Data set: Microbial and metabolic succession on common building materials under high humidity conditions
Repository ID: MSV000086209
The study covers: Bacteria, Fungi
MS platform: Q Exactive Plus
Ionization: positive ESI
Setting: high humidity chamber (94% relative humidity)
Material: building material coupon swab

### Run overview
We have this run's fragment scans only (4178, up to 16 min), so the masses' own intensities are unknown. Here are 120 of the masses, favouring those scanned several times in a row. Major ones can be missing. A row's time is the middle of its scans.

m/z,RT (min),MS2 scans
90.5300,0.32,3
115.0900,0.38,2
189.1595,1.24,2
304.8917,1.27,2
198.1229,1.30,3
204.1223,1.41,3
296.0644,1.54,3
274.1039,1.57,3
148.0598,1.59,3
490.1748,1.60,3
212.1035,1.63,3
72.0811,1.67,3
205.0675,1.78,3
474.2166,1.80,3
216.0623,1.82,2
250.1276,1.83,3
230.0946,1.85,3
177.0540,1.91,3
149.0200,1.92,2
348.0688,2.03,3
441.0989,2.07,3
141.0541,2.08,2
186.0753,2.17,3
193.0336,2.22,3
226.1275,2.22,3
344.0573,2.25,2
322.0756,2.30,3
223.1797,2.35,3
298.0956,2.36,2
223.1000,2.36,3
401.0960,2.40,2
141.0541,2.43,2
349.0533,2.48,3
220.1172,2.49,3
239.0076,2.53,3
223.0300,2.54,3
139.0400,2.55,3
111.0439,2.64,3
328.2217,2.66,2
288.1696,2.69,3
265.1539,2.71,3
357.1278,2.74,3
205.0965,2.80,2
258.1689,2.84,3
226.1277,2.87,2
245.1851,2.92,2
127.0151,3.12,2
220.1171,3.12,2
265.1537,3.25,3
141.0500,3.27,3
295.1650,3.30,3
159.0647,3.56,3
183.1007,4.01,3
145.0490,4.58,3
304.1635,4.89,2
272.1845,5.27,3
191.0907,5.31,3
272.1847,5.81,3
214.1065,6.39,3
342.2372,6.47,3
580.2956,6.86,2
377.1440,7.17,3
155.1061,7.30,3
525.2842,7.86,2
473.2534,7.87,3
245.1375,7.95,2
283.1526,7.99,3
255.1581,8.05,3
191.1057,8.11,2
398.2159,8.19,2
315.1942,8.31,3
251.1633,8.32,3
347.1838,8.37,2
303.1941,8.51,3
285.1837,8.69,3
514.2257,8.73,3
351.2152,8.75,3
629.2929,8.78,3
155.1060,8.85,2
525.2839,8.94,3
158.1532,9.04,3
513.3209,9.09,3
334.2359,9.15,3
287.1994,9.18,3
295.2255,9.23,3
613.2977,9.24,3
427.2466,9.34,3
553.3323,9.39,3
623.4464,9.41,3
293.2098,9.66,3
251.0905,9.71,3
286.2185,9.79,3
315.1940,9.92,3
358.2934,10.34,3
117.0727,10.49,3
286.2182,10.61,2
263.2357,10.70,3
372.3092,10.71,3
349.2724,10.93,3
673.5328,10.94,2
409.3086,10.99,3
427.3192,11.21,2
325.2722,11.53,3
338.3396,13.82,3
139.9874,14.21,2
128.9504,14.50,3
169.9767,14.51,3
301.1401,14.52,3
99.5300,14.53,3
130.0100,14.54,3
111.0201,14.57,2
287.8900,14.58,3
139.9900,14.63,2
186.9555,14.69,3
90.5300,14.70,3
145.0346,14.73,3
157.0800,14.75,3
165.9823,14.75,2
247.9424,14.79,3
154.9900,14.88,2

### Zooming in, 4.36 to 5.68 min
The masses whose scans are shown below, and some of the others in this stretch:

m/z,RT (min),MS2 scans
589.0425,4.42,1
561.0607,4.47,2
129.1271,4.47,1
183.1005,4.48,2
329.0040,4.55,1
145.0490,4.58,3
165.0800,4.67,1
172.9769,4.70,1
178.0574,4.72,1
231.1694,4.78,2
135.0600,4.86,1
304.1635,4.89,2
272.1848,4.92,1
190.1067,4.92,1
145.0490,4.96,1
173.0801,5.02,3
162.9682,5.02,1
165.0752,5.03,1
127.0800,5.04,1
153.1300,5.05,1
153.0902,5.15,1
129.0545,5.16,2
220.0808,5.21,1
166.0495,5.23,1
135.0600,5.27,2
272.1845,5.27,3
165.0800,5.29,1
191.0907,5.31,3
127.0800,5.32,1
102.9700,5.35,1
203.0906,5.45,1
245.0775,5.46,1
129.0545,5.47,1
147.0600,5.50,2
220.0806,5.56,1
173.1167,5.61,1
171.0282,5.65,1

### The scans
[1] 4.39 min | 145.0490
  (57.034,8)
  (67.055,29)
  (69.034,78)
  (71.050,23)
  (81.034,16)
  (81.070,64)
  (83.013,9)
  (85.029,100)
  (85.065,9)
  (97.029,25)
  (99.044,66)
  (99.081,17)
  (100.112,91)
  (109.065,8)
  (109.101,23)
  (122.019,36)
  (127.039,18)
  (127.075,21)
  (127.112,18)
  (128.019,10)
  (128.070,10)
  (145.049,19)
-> Composition C6H9O4+; not identified further. Estimated probability 0.99.
Peak formulas, by exact mass: 57.034 C3H5O+ | 67.055 C5H7+ | 69.034 C4H5O+ | 71.050 C4H7O+ | 81.034 C5H5O+ | 83.013 C4H3O2+ | 85.029 C4H5O2+ | 97.029 C5H5O2+ | 99.044 C5H7O2+ | 127.039 C6H7O3+ | 145.049 C6H9O4+ (precursor)

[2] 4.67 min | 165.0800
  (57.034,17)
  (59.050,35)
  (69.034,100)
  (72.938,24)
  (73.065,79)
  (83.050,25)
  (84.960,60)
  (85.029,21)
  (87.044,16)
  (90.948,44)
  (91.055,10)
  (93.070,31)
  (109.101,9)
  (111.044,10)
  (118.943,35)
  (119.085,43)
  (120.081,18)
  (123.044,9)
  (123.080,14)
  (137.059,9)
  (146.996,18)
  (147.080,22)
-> By mass alone: 123.080 C8H11O+, 123.044 C7H7O2+, 120.081 C8H10N+, 119.085 C9H11+, 111.044 C6H7O2+, 93.070 C7H9+, 91.055 C7H7+, 73.065 C4H9O+, 59.050 C3H7O+, 57.034 C3H5O+. Often a marker: 120.081 (phenylalanine immonium); isomers are possible. Formula: undetermined. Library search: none.

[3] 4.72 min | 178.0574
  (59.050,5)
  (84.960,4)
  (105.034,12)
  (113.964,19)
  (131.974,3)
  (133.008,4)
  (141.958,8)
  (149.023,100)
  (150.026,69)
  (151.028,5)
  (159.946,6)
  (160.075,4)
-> Precursor loses C2H4 to 150.026. By mass alone: 59.050 C3H7O+. Formula: undetermined. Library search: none.

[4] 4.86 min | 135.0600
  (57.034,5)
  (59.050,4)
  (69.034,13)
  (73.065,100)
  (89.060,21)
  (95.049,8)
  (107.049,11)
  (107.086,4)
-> By mass alone: 73.065 C4H9O+. Formula: undetermined. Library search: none.

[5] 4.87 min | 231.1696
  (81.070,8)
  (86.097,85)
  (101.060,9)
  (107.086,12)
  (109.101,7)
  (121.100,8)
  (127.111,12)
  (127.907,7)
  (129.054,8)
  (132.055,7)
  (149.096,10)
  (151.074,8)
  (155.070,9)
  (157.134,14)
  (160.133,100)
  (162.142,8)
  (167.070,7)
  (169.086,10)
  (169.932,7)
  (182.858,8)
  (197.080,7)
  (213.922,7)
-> Ion C11H23N2O3+, likely [M+H]+ of C11H22N2O3; structure open. Estimated probability 0.80.
Peak formulas, by exact mass: 81.070 C6H9+ | 86.097 C5H12N+ | 101.060 C5H9O2+ | 107.086 C8H11+ | 109.101 C8H13+ | 127.111 C8H15O+ | 129.054 C6H9O3+ | 149.096 C10H13O+ | 157.134 C8H17N2O+ | 160.133 C8H18NO2+

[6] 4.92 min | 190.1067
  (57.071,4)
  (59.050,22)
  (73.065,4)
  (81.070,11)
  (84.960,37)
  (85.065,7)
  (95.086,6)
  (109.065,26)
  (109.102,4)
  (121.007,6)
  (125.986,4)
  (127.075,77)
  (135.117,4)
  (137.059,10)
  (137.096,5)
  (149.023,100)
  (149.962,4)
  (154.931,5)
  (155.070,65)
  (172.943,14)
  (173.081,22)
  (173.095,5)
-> Ion C8H16NO4+, likely [M+NH4]+ of C8H12O4; structure open. A better scan would help confirm this. Estimated probability 0.84.
Peak formulas, by exact mass: 59.050 C3H7O+ | 81.070 C6H9+ | 85.065 C5H9O+ | 95.086 C7H11+ | 109.065 C7H9O+ | 127.075 C7H11O2+ | 137.059 C8H9O2+ | 155.070 C8H11O3+ | 173.081 C8H13O4+

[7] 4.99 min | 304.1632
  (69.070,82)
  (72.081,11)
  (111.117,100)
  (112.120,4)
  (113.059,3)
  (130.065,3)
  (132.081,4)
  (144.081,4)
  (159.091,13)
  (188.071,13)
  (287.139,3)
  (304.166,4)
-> Formula candidates: C16H22N3O3+, score 0.68; C12H28NNaO4P+, score 0.09. If right, neutral C16H21N3O3, [M+H]+. Under C16H22N3O3+: peaks explained: 188.071 C11H10NO2+, 159.091 C10H11N2+, 144.081 C10H10N+, 111.117 C8H15+, 72.081 C4H10N+, 69.070 C5H9+. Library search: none.

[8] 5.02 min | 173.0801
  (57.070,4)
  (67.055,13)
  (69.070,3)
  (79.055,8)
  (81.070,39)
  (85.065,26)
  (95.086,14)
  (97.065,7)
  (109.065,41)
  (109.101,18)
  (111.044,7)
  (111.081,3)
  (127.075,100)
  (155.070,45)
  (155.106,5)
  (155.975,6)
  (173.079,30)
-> Composition C8H13O4+; not identified further. Estimated probability 1.00.
Peak formulas, by exact mass: 67.055 C5H7+ | 79.055 C6H7+ | 81.070 C6H9+ | 85.065 C5H9O+ | 95.086 C7H11+ | 97.065 C6H9O+ | 109.065 C7H9O+ | 111.044 C6H7O2+ | 127.075 C7H11O2+ | 155.070 C8H11O3+ | 173.079 C8H13O4+ (precursor)

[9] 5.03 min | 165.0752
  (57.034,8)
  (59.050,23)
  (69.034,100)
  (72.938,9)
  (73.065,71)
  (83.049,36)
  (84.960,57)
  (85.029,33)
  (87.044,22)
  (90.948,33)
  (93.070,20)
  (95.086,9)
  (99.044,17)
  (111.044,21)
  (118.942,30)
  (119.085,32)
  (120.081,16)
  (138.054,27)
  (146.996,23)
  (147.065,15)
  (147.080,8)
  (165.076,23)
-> Precursor loses H2O to 147.065, 3 H2O to 111.044. By mass alone: 99.044 C5H7O2+, 95.086 C7H11+, 93.070 C7H9+, 87.044 C4H7O2+, 73.065 C4H9O+, 59.050 C3H7O+, 57.034 C3H5O+. Formula: undetermined. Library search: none.

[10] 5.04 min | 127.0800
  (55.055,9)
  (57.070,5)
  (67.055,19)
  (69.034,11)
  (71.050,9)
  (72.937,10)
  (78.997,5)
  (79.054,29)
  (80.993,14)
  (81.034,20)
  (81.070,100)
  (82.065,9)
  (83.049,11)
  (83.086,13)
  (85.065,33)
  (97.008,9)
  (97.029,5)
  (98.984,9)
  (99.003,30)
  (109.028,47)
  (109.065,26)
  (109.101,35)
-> Formula: undetermined. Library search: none.

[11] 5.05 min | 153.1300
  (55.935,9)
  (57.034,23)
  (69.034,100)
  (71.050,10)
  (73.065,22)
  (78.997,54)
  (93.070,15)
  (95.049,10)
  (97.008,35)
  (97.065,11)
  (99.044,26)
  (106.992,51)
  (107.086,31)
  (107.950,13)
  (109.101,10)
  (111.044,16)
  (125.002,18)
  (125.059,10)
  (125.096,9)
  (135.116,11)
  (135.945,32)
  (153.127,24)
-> By mass alone: 57.034 C3H5O+. Formula: undetermined. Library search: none.

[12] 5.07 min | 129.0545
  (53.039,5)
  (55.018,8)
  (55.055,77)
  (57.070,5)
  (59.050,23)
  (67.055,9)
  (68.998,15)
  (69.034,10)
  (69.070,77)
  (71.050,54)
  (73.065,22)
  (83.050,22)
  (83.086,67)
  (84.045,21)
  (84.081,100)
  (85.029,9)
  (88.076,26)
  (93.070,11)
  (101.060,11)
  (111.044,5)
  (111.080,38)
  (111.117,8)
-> Precursor loses CO to 101.060, CH2O2 to 83.050, C2H2O3 to 55.055. By mass alone: 101.060 C5H9O2+, 85.029 C4H5O2+, 84.045 C4H6NO+, 83.050 C5H7O+, 73.065 C4H9O+, 71.050 C4H7O+, 69.070 C5H9+, 69.034 C4H5O+, 67.055 C5H7+, 59.050 C3H7O+, 57.070 C4H9+, 55.018 C3H3O+, 53.039 C4H5+. Often a marker: 84.045 (glutamate or glutamine fragment); isomers are possible. Formula: undetermined. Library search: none.

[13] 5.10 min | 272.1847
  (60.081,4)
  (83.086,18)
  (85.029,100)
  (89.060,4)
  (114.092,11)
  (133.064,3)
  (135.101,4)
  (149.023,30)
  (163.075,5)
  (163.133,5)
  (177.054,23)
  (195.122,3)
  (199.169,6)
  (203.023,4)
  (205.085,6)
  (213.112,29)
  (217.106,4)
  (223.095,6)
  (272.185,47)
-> Lipid: CAR 7:1 (C14H25NO4, [M+H]+).
Peak formulas, by exact mass: 83.086 C6H11+ | 85.029 C4H5O2+ | 114.092 C6H12NO+ | 135.101 C6H15O3+ | 163.133 C8H19O3+ | 199.169 C12H23O2+ | 213.112 C11H17O4+ | 272.185 C14H26NO4+ (precursor)

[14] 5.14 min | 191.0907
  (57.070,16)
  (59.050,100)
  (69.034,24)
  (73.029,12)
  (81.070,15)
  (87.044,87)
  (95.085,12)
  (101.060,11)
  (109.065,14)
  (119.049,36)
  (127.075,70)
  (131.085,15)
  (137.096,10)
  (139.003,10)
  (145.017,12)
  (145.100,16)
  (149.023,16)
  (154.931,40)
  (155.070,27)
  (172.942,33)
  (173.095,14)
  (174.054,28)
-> Ion C8H15O5+, likely [M+H]+ of C8H14O5; structure open. Estimated probability 0.84.
Peak formulas, by exact mass: 57.070 C4H9+ | 59.050 C3H7O+ | 69.034 C4H5O+ | 73.029 C3H5O2+ | 81.070 C6H9+ | 87.044 C4H7O2+ | 95.085 C7H11+ | 101.060 C5H9O2+ | 109.065 C7H9O+ | 119.049 C8H7O+ | 127.075 C7H11O2+ | 155.070 C8H11O3+

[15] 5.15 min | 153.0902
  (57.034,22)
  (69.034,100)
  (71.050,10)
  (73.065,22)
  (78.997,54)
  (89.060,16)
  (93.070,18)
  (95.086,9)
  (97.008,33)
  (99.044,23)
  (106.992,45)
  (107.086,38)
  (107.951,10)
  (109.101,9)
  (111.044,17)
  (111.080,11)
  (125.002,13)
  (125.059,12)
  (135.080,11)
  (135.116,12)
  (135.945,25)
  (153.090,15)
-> Composition C9H13O2+; not identified further. Estimated probability 0.99.
Peak formulas, by exact mass: 57.034 C3H5O+ | 69.034 C4H5O+ | 71.050 C4H7O+ | 73.065 C4H9O+ | 93.070 C7H9+ | 95.086 C7H11+ | 99.044 C5H7O2+ | 107.086 C8H11+ | 109.101 C8H13+ | 111.044 C6H7O2+ | 111.080 C7H11O+ | 125.059 C7H9O2+ | 135.080 C9H11O+ | 153.090 C9H13O2+ (precursor)

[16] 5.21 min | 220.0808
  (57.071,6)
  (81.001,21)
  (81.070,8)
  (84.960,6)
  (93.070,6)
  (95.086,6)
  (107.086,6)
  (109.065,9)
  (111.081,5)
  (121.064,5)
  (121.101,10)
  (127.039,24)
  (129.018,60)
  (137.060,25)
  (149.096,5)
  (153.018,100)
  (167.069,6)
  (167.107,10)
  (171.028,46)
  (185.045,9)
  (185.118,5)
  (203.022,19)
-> Ion C8H14NO6+, likely [M+NH4]+ of C8H10O6; structure open. Estimated probability 0.98.
Peak formulas, by exact mass: 57.071 C4H9+ | 81.070 C6H9+ | 93.070 C7H9+ | 95.086 C7H11+ | 109.065 C7H9O+ | 111.081 C7H11O+ | 127.039 C6H7O3+ | 129.018 C5H5O4+ | 153.018 C7H5O4+ | 171.028 C7H7O5+ | 185.045 C8H9O5+
Chance of each structure for C8H10O6 [M+NH4]+: 8% 7-methoxy-3,5,7-trioxoheptanoic acid, COC(=O)CC(=O)CC(=O)CC(=O)O | 6% dimethyl 3,4-dioxohexanedioate, COC(=O)CC(=O)C(=O)CC(=O)OC | 4% methyl 2-(4-hydroxy-3-methoxy-5-oxo-2H-furan-2-yl)acetate, COC(=O)CC1OC(=O)C(O)=C1OC | 3% COC(=O)CC1(O)OC(=O)C=C1OC (in silico) | 79% other

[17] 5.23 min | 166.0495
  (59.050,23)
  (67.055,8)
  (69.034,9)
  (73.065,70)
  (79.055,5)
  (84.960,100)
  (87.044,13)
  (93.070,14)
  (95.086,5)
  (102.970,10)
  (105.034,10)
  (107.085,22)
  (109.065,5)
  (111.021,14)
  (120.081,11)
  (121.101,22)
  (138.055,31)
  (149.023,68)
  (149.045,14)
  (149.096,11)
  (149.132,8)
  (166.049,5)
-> Tentative composition C8H8NO3+. Another ion of the same compound would help confirm this. Some main peaks are unassigned, so the spectrum may be mixed.

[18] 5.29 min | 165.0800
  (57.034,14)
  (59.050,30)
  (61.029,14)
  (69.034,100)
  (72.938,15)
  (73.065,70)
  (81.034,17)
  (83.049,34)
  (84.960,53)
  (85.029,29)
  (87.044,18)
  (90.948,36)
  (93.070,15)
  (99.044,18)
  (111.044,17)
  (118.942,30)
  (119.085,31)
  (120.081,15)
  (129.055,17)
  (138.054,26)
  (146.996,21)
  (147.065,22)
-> By mass alone: 120.081 C8H10N+, 119.085 C9H11+, 111.044 C6H7O2+, 99.044 C5H7O2+, 93.070 C7H9+, 73.065 C4H9O+, 59.050 C3H7O+, 57.034 C3H5O+. Formula: undetermined. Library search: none.

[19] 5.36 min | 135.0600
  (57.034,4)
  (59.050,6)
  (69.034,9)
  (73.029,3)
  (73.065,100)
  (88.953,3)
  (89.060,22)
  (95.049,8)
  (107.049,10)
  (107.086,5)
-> By mass alone: 73.065 C4H9O+, 59.050 C3H7O+. Formula: undetermined. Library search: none.

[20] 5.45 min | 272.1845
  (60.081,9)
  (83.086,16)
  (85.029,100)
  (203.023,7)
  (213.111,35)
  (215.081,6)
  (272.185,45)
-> acylcarnitine; CAR 7:1; C14H25NO4; [M+H]+.
Peak formulas, by exact mass: 60.081 C3H10N+ | 83.086 C6H11+ | 85.029 C4H5O2+ | 213.111 C11H17O4+ | 272.185 C14H26NO4+ (precursor)

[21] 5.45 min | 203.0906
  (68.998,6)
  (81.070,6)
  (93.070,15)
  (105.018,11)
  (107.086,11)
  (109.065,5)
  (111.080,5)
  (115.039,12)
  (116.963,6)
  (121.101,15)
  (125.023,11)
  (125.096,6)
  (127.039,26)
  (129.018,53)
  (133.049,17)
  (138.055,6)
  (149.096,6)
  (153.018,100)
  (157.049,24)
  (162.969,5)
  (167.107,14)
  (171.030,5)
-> Tentative composition C9H15O5+. Estimated probability 0.59.
Peak formulas, by exact mass: 68.998 C3HO2+ | 81.070 C6H9+ | 93.070 C7H9+ | 105.018 C3H5O4+ | 107.086 C8H11+ | 109.065 C7H9O+ | 111.080 C7H11O+ | 115.039 C5H7O3+ | 125.023 C6H5O3+ | 125.096 C8H13O+ | 127.039 C6H7O3+ | 129.018 C5H5O4+ | 133.049 C5H9O4+ | 157.049 C7H9O4+
Chance of each structure for C9H14O5 [M+H]+: 21% diethyl 2-acetylpropanedioate, CCOC(=O)C(C(C)=O)C(=O)OCC | 79% other

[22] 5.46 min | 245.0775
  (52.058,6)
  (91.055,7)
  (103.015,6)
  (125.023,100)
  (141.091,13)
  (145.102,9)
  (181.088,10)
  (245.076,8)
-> Ion C12H14NaO4+, likely [M+Na]+ of C12H14O4; structure open. Estimated probability 0.91.
Peak formulas, by exact mass: 91.055 C7H7+ | 103.015 C5H4NaO+ | 125.023 C6H5O3+ | 141.091 C8H13O2+ | 245.076 C12H14NaO4+ (precursor)
Chance of each structure for C12H14O4 [M+Na]+: 11% dimecrotic acid, COc1ccc(C(C)=CC(=O)O)c(OC)c1 | 89% other

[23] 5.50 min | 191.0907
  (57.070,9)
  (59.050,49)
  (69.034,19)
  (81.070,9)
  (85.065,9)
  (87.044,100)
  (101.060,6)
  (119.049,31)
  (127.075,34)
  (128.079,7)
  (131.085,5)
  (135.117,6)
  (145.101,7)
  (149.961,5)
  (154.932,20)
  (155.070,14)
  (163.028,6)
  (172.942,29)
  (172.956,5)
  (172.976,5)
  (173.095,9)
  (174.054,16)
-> Ion C8H15O5+, likely [M+H]+ of C8H14O5; structure open. Estimated probability 0.84.
Peak formulas, by exact mass: 57.070 C4H9+ | 59.050 C3H7O+ | 69.034 C4H5O+ | 81.070 C6H9+ | 85.065 C5H9O+ | 87.044 C4H7O2+ | 101.060 C5H9O2+ | 119.049 C8H7O+ | 127.075 C7H11O2+ | 155.070 C8H11O3+

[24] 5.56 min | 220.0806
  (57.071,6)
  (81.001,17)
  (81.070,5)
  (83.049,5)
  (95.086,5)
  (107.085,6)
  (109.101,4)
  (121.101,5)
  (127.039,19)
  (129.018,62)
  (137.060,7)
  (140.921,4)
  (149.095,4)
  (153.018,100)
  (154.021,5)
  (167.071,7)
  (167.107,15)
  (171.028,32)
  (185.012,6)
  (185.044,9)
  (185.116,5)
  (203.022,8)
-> Ion C8H14NO6+, likely [M+NH4]+ of C8H10O6; structure open. Estimated probability 0.97.
Peak formulas, by exact mass: 57.071 C4H9+ | 81.070 C6H9+ | 83.049 C5H7O+ | 95.086 C7H11+ | 127.039 C6H7O3+ | 129.018 C5H5O4+ | 153.018 C7H5O4+ | 171.028 C7H7O5+ | 185.044 C8H9O5+
Chance of each structure for C8H10O6 [M+NH4]+: 8% 7-methoxy-3,5,7-trioxoheptanoic acid, COC(=O)CC(=O)CC(=O)CC(=O)O | 6% dimethyl 3,4-dioxohexanedioate, COC(=O)CC(=O)C(=O)CC(=O)OC | 4% methyl 2-(4-hydroxy-3-methoxy-5-oxo-2H-furan-2-yl)acetate, COC(=O)CC1OC(=O)C(O)=C1OC | 3% COC(=O)CC1(O)OC(=O)C=C1OC (in silico) | 79% other

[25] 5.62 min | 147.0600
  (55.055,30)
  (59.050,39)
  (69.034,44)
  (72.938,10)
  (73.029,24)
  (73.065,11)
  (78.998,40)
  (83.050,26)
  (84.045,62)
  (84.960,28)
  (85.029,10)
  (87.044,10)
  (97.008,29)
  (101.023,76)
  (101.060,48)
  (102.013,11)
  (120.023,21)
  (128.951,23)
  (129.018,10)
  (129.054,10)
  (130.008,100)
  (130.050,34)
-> Precursor loses C5H8 to 78.998. By mass alone: 84.045 C4H6NO+, 83.050 C5H7O+, 73.065 C4H9O+, 69.034 C4H5O+, 59.050 C3H7O+, 55.055 C4H7+. Often a marker: 84.045 (glutamate or glutamine fragment); isomers are possible. Formula: undetermined. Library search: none.

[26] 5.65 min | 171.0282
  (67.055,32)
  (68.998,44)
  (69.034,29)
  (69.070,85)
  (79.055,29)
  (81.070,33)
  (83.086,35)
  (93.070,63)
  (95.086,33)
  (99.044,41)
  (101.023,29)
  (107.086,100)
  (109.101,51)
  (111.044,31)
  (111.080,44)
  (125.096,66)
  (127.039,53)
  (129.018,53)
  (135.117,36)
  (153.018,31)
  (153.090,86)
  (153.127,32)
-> Ion C7H7O5+, likely [M+H]+ of C7H6O5; structure open. Some main peaks are unassigned, so the spectrum may be mixed.

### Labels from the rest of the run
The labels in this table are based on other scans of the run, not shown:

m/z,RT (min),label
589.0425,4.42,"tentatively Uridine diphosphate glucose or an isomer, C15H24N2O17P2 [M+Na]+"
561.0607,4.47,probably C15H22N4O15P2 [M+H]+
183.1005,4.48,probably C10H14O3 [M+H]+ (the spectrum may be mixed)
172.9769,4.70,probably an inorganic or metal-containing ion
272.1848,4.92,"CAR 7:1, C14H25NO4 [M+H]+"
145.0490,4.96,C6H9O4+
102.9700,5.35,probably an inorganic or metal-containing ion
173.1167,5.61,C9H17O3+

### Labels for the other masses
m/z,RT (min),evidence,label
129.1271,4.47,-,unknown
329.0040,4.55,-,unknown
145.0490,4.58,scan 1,C6H9O4+
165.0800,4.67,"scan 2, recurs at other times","unknown (perhaps background, or a peak's tail)"
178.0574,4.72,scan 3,unknown
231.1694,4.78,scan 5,probably C11H22N2O3 [M+H]+
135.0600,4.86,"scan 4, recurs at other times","unknown (perhaps background, or a peak's tail)"
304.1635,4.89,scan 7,unknown
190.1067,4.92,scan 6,probably C8H12O4 [M+NH4]+
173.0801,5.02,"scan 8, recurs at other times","C8H13O4+ (perhaps background, or a peak's tail)"
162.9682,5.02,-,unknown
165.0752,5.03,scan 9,unknown
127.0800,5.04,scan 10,unknown
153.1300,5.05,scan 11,unknown
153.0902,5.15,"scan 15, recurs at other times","C9H13O2+ (perhaps background, or a peak's tail)"
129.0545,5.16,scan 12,unknown
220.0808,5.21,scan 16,probably C8H10O6 [M+NH4]+
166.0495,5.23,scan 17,tentatively C8H8NO3+ (the spectrum may be mixed)
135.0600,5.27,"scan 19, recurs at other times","unknown (perhaps background, or a peak's tail)"
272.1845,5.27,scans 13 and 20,"CAR 7:1, C14H25NO4 [M+H]+"
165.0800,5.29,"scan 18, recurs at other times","unknown (perhaps background, or a peak's tail)"
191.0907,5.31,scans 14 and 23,probably C8H14O5 [M+H]+
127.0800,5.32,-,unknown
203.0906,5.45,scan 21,tentatively C9H15O5+
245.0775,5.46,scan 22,probably C12H14O4 [M+Na]+
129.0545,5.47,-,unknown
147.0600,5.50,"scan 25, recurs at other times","unknown (perhaps background, or a peak's tail)"
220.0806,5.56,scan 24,probably C8H10O6 [M+NH4]+
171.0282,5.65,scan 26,probably C7H6O5 [M+H]+ (the spectrum may be mixed)